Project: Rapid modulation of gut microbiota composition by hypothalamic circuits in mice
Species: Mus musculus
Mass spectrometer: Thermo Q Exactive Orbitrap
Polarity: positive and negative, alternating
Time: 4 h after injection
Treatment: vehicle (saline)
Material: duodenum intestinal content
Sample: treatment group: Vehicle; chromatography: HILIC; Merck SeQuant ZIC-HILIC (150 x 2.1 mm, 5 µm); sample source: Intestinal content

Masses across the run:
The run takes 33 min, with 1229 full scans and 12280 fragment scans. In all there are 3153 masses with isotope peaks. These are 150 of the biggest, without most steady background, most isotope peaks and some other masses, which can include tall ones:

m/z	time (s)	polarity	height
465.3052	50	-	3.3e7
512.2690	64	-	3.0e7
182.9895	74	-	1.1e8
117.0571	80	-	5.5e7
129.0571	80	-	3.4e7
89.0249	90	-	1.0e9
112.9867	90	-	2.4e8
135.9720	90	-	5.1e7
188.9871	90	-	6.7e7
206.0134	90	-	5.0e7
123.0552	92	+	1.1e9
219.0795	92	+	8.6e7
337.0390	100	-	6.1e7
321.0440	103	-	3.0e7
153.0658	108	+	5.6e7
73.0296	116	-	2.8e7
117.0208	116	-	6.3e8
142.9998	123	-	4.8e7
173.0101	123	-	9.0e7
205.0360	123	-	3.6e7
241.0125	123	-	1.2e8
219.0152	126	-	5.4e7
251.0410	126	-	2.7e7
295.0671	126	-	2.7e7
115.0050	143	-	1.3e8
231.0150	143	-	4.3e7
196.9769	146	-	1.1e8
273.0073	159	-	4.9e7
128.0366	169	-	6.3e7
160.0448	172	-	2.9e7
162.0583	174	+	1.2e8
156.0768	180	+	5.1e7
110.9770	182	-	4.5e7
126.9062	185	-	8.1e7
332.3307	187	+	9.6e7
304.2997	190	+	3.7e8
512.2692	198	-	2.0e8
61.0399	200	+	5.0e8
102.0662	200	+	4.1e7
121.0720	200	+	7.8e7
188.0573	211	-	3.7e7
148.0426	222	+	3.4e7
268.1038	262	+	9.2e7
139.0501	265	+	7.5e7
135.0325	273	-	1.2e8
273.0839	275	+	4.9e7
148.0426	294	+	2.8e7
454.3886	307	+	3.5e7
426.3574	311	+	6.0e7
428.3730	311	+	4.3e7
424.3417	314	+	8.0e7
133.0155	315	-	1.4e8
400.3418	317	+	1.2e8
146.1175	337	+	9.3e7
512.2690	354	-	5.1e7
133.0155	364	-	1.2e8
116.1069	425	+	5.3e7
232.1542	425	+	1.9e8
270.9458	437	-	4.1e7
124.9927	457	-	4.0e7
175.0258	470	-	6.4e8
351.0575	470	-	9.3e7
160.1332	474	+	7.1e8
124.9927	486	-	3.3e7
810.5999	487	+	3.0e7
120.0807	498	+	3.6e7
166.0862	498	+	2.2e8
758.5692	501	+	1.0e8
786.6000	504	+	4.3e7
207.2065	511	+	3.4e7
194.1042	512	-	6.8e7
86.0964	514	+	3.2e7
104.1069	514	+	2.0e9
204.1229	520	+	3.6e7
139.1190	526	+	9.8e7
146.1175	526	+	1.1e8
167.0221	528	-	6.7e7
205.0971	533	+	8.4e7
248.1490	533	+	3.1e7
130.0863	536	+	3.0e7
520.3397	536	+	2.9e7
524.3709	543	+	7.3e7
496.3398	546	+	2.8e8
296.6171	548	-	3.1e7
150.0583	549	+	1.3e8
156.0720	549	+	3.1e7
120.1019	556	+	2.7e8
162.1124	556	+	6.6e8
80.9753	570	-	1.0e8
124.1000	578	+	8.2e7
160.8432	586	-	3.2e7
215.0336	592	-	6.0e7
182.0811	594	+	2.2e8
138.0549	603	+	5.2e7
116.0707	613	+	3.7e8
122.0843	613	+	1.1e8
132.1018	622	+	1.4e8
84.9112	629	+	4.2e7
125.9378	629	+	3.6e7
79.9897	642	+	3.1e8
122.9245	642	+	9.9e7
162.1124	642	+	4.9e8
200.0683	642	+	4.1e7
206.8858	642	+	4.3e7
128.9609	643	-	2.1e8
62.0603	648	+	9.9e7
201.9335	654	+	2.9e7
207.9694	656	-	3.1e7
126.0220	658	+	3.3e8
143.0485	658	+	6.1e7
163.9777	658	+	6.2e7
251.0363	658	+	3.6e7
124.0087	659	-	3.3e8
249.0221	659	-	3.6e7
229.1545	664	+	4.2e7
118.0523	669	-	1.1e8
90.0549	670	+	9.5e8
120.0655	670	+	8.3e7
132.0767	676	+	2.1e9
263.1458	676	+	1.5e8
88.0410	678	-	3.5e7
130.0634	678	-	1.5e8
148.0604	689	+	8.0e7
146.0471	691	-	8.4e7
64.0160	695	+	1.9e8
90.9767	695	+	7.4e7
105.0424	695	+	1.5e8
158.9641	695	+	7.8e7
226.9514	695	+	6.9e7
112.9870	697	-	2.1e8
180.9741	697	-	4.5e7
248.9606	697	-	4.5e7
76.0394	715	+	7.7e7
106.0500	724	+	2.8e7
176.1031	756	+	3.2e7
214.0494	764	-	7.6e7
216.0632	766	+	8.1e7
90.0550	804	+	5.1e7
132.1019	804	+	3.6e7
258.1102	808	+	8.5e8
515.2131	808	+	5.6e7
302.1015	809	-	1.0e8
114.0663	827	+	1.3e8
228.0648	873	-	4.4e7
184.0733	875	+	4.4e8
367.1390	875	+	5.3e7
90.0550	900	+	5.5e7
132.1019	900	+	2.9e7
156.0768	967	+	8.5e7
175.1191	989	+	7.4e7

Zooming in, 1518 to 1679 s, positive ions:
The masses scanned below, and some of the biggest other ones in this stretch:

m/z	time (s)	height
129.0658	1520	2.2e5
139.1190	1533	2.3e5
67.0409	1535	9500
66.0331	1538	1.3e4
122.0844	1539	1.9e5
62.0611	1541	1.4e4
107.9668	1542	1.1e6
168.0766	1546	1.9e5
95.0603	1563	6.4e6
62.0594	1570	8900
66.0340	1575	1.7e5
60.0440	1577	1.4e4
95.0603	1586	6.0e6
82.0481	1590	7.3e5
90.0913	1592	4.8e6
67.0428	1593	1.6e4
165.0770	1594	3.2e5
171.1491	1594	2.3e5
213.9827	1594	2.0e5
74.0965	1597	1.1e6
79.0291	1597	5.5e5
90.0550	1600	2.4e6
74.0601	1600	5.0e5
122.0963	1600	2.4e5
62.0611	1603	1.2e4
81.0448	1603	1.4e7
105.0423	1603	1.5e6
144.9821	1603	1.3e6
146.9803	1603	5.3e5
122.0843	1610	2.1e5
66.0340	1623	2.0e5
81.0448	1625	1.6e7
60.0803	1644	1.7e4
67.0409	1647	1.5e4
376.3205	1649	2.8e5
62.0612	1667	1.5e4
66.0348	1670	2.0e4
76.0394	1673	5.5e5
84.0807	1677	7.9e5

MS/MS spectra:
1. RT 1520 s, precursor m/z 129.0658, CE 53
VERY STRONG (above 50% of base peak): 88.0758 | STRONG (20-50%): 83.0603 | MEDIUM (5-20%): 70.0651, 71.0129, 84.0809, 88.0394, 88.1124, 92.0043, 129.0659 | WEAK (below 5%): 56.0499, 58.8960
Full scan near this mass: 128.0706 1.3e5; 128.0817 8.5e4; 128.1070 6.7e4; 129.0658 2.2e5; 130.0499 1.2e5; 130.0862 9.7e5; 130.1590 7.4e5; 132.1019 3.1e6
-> Ion C5H9N2O2+, likely [M+H]+ of C5H8N2O2; structure open. Much of the strong signal is not assigned to this ion.

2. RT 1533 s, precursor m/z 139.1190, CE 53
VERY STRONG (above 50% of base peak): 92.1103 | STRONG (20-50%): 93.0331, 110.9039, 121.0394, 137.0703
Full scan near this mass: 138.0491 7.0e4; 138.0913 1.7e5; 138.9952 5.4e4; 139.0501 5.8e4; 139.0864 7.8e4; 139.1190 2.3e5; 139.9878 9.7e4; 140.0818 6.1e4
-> No confident formula. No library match.

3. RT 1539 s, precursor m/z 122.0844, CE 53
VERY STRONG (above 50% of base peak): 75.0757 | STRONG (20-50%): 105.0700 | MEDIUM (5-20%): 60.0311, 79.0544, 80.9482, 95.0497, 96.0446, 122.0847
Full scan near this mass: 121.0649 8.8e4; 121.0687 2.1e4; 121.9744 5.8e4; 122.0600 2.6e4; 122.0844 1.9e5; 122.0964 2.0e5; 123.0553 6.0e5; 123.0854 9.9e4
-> Small ions: 79.0544 C6H7+. No confident formula. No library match. The spectrum may be mixed.

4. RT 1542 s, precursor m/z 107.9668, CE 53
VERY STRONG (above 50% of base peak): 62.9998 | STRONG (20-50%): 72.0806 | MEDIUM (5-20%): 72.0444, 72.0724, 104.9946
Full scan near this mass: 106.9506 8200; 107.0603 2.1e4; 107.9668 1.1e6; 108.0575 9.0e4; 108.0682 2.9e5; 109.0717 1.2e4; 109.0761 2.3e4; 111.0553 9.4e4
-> No confident formula. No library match.

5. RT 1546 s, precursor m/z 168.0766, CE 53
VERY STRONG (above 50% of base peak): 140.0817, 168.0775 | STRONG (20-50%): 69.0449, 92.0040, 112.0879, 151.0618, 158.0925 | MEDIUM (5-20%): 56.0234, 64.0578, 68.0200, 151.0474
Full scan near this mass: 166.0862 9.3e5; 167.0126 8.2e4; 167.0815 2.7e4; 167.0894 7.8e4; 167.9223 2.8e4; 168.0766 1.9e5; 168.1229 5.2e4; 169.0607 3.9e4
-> Ion formula C7H10N3O2+; adduct and structure open. This scan alone may not settle the call.
Peaks: 69.0449 C3H5N2+ (C4H5NO2 lost); 112.0879 C5H10N3+ (C2O2 lost); 140.0817 C6H10N3O+ (CO lost); 168.0775 C7H10N3O2+ precursor

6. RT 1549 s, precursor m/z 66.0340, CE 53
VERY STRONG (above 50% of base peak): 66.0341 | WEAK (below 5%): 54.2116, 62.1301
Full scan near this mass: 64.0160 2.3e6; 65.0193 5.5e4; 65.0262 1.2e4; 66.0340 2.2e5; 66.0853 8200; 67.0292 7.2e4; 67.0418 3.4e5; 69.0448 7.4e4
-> Tentative composition C4H4N+. This ion alone may not settle the call.

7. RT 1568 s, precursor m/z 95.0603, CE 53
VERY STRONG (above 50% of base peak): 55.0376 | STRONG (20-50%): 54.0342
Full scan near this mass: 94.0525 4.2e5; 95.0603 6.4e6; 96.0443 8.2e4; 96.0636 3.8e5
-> Ion formula C5H7N2+; adduct and structure open. Much of the strong signal is not assigned to this ion.

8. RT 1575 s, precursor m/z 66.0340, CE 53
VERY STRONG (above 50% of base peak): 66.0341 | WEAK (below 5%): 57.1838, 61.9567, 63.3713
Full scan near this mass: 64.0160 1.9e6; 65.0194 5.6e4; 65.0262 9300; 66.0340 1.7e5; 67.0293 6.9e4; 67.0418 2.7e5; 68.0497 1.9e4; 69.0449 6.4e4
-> Tentative composition C4H4N+. This ion alone may not settle the call.

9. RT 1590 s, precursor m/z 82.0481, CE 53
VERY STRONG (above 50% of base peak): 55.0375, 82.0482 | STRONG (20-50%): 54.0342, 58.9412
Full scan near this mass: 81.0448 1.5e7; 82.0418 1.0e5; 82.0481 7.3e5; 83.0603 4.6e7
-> Ion formula C4H5N2+; adduct and structure open. What was isolated is the M+1 isotope of that ion.

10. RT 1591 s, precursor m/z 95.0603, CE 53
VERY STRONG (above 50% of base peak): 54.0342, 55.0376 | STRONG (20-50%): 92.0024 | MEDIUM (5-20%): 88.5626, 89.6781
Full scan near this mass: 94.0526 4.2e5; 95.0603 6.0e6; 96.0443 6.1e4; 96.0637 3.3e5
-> Ion formula C5H7N2+; adduct and structure open. Much of the strong signal is not assigned to this ion.

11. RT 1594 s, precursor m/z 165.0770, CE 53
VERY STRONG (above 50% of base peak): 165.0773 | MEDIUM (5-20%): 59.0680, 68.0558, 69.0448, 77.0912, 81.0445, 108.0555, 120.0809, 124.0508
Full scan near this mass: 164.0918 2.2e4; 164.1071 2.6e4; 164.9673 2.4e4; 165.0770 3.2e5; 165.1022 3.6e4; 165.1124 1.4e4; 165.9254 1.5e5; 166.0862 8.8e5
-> Tentative composition C7H9N4O+.
Peaks: 69.0448 C3H5N2+ (C4H4N2O lost); 81.0445 C4H5N2+ (C3H4N2O lost); 108.0555 C5H6N3+ (C2H3NO lost); 124.0508 C5H6N3O+ (C2H3N lost); 165.0773 C7H9N4O+ precursor

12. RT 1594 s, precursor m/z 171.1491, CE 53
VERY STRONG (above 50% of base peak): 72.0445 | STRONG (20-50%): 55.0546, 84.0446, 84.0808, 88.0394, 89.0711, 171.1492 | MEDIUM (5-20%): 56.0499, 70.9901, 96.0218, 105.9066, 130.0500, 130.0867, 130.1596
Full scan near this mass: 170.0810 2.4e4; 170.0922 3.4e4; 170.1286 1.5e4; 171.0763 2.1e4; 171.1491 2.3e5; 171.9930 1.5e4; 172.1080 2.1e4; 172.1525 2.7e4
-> Tentatively 3-Cyclohexyl-1,1-dimethylurea, CN(C)C(=O)NC1CCCCC1 (C9H18N2O, [M+H]+).
Possible structures for C9H18N2O [M+H]+ (probability): 3-Cyclohexyl-1,1-dimethylurea, CN(C)C(=O)NC1CCCCC1 (0.60); N,N,4,4,6-pentamethyl-5,6-dihydro-1,3-oxazin-2-amine, CC1CC(C)(C)N=C(N(C)C)O1 (0.10); other (0.30)
Peaks: 55.0546 C4H7+; 56.0499 C3H6N+; 72.0445 C3H6NO+ (C6H13N lost); 84.0446 C4H6NO+ (C5H13N lost); 84.0808 C5H10N+ (C4H9NO lost); 89.0711 C3H9N2O+ (C6H10 lost); 171.1492 C9H19N2O+ precursor

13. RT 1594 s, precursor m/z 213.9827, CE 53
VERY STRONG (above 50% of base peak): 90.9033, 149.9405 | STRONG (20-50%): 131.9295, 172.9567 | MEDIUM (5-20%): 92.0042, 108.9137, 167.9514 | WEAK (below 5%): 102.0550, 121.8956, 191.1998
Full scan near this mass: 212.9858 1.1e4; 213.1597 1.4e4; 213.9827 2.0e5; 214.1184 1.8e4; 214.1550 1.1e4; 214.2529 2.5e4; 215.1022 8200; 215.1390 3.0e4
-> Reads as inorganic or metal-containing ion.

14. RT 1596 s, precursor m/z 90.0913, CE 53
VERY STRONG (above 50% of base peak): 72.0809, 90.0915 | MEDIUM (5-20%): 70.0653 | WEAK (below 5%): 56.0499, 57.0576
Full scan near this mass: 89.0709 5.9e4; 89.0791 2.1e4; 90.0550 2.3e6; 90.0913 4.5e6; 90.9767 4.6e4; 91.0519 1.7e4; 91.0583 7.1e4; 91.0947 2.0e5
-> Likely Dimethylethanolamine, CN(C)CCO (C4H11NO, [M+H]+).
Possible structures for C4H11NO [M+H]+ (probability): Dimethylethanolamine, CN(C)CCO (0.77); other (0.23)
Peaks: 72.0809 C4H10N+ (H2O lost); 90.0915 C4H12NO+ precursor

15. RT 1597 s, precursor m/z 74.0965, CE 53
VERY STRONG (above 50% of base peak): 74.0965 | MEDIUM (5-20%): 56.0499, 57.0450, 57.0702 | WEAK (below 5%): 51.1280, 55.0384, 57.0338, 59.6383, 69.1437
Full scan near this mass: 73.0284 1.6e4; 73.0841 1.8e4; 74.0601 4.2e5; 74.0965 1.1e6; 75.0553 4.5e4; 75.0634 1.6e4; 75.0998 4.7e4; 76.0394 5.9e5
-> Ion formula C4H12N+; adduct and structure open.

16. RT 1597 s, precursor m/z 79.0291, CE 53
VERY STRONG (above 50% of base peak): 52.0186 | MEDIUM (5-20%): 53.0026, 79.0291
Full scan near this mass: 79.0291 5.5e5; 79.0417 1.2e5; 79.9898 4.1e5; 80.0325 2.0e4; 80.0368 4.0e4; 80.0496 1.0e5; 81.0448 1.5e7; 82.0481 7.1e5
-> Ion C4H3N2+, likely [M+H]+ of C4H2N2; structure open.
Peaks: 52.0186 C3H2N+ (HCN lost); 79.0291 C4H3N2+ precursor

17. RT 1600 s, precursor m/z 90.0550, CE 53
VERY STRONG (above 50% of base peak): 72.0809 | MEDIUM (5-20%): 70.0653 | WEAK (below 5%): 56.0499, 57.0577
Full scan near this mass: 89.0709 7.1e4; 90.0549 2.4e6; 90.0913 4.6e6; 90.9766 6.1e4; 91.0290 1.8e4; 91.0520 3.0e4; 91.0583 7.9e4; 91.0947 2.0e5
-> Ion formula C3H8NO2+; adduct and structure open. Much of the strong signal is not assigned to this ion. The spectrum may be mixed.

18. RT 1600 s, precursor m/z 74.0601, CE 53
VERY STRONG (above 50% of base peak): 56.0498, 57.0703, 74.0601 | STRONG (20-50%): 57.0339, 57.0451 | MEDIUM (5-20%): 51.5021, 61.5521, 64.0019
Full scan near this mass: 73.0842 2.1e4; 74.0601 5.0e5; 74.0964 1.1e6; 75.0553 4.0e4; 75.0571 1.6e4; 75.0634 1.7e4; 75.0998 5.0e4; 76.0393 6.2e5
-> Ion formula C3H8NO+; adduct and structure open. This scan alone may not settle the call. The spectrum may be mixed.

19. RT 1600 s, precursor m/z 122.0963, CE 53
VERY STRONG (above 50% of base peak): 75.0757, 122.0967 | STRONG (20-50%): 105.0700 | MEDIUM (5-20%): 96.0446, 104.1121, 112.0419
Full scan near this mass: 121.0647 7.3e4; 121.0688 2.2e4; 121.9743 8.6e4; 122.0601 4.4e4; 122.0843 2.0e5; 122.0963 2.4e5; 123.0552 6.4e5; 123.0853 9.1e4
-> Tentative composition C8H12N+. The spectrum may be mixed.

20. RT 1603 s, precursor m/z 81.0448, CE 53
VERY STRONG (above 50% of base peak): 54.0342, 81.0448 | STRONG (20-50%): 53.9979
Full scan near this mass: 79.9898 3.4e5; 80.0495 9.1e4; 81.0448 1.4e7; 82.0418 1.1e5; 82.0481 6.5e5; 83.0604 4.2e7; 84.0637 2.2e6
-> Tentative composition C4H5N2+.
Possible structures for C4H4N2 [M+H]+ (probability): Pyrimidine, c1cncnc1 (0.14); Pyrazine, c1cnccn1 (0.07); other (0.79)
Peaks: 54.0342 C3H4N+ (HCN lost); 81.0448 C4H5N2+ precursor

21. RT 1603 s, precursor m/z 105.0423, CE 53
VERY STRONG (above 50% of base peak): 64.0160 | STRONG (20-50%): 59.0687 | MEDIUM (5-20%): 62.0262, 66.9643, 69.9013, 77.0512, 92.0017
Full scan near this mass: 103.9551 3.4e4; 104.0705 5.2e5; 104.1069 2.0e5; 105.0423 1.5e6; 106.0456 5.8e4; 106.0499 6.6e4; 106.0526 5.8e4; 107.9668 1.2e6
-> Tentative composition C4H6N2Na+. This scan alone may not settle the call.
Peaks: 64.0160 C2H3NNa+ (C2H3N lost)

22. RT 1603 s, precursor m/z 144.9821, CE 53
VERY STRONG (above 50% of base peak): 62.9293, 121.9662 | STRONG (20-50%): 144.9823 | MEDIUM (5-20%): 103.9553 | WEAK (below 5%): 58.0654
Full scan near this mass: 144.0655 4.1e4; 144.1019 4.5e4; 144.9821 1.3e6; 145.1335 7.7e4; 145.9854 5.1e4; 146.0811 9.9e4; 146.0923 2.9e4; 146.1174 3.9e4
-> Reads as inorganic or metal-containing ion.

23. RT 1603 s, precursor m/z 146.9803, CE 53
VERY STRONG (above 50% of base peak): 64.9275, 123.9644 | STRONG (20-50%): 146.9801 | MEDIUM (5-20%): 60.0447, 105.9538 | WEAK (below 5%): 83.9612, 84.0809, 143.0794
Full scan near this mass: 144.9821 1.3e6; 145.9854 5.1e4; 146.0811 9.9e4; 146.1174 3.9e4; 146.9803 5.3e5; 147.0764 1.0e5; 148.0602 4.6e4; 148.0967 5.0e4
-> Reads as inorganic or metal-containing ion.

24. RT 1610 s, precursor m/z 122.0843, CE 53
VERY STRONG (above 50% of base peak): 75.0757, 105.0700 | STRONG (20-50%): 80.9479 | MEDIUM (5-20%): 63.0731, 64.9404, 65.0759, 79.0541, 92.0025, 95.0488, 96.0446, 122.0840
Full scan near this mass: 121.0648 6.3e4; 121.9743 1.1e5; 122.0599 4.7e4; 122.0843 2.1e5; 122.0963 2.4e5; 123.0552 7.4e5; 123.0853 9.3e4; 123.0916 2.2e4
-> Small ions: 79.0541 C6H7+. No confident formula. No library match. The spectrum may be mixed.

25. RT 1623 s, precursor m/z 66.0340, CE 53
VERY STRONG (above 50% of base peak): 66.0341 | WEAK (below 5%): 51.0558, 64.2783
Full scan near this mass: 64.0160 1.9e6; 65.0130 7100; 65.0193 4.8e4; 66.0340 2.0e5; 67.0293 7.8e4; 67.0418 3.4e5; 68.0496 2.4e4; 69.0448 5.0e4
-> Tentative composition C4H4N+. This ion alone may not settle the call.

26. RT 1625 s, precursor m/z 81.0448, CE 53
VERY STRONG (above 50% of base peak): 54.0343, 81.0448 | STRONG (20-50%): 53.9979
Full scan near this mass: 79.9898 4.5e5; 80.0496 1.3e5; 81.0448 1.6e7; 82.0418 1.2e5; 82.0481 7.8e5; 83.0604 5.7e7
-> Ion C4H5N2+, likely [M+H]+ of C4H4N2; structure open.
Possible structures for C4H4N2 [M+H]+ (probability): Pyrimidine, c1cncnc1 (0.37); Pyrazine, c1cnccn1 (0.17); Pyridazine, c1ccnnc1 (0.06); other (0.40)
Peaks: 54.0343 C3H4N+ (HCN lost); 81.0448 C4H5N2+ precursor

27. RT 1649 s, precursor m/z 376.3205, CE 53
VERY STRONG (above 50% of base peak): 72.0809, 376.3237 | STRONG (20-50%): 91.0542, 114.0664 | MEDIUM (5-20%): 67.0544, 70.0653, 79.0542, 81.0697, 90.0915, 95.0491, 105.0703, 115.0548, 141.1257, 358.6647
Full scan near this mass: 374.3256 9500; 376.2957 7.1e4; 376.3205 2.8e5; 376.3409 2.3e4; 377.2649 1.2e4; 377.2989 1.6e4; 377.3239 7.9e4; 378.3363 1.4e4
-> Small ions: 115.0548 C9H7+, 114.0664 C4H8N3O+, 105.0703 C8H9+, 95.0491 C6H7O+, 91.0542 C7H7+, 90.0915 C4H12NO+, 81.0697 C6H9+, 79.0542 C6H7+, 72.0809 C4H10N+, 70.0653 C4H8N+, 67.0544 C5H7+. Commonly read as 91.0542 (benzyl or tropylium), though other structures fit. No confident formula. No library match.

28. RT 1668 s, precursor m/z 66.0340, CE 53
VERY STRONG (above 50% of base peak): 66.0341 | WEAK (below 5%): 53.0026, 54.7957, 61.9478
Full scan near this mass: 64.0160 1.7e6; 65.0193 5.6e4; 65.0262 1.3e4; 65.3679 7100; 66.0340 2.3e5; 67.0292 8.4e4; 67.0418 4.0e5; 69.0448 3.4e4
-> Tentative composition C4H4N+. This ion alone may not settle the call.

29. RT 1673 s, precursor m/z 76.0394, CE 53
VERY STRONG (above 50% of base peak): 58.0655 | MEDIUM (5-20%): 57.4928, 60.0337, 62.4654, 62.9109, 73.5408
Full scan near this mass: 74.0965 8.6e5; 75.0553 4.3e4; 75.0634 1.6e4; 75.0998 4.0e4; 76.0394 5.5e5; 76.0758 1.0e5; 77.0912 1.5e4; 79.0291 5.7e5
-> Tentative composition C2H6NO2+. Much of the strong signal is not assigned to this ion.

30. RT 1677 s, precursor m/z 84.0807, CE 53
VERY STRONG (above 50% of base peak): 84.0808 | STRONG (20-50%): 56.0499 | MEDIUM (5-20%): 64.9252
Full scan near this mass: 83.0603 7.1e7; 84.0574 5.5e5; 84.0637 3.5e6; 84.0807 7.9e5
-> Ion formula C5H10N+; adduct and structure open. This scan alone may not settle the call. The spectrum may be mixed.
Possible structures for C5H11NO [M+H-H2O]+ (probability): N-Butylformamide, CCCCNC=O (0.25); Isovaleramide, CC(C)CC(N)=O (0.09); N-Isobutylformamide, CC(C)CNC=O (0.06); N-propylacetamide, CCCNC(C)=O (0.04); Pentanamide, CCCCC(N)=O (0.04); other (0.52)
Peaks: 56.0499 C3H6N+ (C2H4 lost); 84.0808 C5H10N+ precursor

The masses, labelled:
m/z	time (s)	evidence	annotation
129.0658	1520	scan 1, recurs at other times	probably C5H8N2O2 [M+H]+ (the spectrum may be mixed) (perhaps background, or a peak's tail)
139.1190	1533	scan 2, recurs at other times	no label (perhaps background, or a peak's tail)
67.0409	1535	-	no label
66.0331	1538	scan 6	tentatively C4H4N+
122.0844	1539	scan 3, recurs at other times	no label (perhaps background, or a peak's tail)
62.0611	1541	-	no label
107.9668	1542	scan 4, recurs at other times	no label (perhaps background, or a peak's tail)
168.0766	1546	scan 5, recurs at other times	probably C7H10N3O2+ (perhaps background, or a peak's tail)
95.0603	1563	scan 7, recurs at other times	probably C5H7N2+ (the spectrum may be mixed) (perhaps background, or a peak's tail)
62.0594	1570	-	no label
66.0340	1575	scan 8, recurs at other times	tentatively C4H4N+ (perhaps background, or a peak's tail)
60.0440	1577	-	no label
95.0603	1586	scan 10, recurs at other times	probably C5H7N2+ (the spectrum may be mixed) (perhaps background, or a peak's tail)
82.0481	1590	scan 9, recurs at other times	perhaps an isotope peak of C4H5N2+ (perhaps background, or a peak's tail)
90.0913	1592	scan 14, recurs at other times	likely Dimethylethanolamine, C4H11NO [M+H]+ (perhaps background, or a peak's tail)
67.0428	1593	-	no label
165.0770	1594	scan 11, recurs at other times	tentatively C7H9N4O+ (perhaps background, or a peak's tail)
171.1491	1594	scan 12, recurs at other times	tentatively 3-Cyclohexyl-1,1-dimethylurea, C9H18N2O [M+H]+ (perhaps background, or a peak's tail)
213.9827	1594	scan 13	probably an inorganic or metal-containing ion
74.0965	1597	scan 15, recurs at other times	probably C4H12N+ (perhaps background, or a peak's tail)
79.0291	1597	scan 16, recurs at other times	probably C4H2N2 [M+H]+ (perhaps background, or a peak's tail)
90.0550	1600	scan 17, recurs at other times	probably C3H8NO2+ (the spectrum may be mixed) (perhaps background, or a peak's tail)
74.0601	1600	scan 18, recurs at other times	probably C3H8NO+ (the spectrum may be mixed) (perhaps background, or a peak's tail)
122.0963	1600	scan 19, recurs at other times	tentatively C8H12N+ (the spectrum may be mixed) (perhaps background, or a peak's tail)
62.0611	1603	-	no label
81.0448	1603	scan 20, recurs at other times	tentatively C4H5N2+ (perhaps background, or a peak's tail)
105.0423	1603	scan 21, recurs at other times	tentatively C4H6N2Na+ (perhaps background, or a peak's tail)
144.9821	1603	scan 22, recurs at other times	probably an inorganic or metal-containing ion (perhaps background, or a peak's tail)
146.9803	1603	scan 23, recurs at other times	probably an inorganic or metal-containing ion (perhaps background, or a peak's tail)
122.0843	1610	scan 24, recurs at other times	no label (perhaps background, or a peak's tail)
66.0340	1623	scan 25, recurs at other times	tentatively C4H4N+ (perhaps background, or a peak's tail)
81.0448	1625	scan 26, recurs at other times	probably C4H4N2 [M+H]+ (perhaps background, or a peak's tail)
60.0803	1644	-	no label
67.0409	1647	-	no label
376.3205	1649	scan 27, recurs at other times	no label (perhaps background, or a peak's tail)
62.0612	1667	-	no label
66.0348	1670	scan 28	tentatively C4H4N+
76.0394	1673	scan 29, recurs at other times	tentatively C2H6NO2+ (the spectrum may be mixed) (perhaps background, or a peak's tail)
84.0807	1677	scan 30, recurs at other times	probably C5H10N+ (the spectrum may be mixed) (perhaps background, or a peak's tail)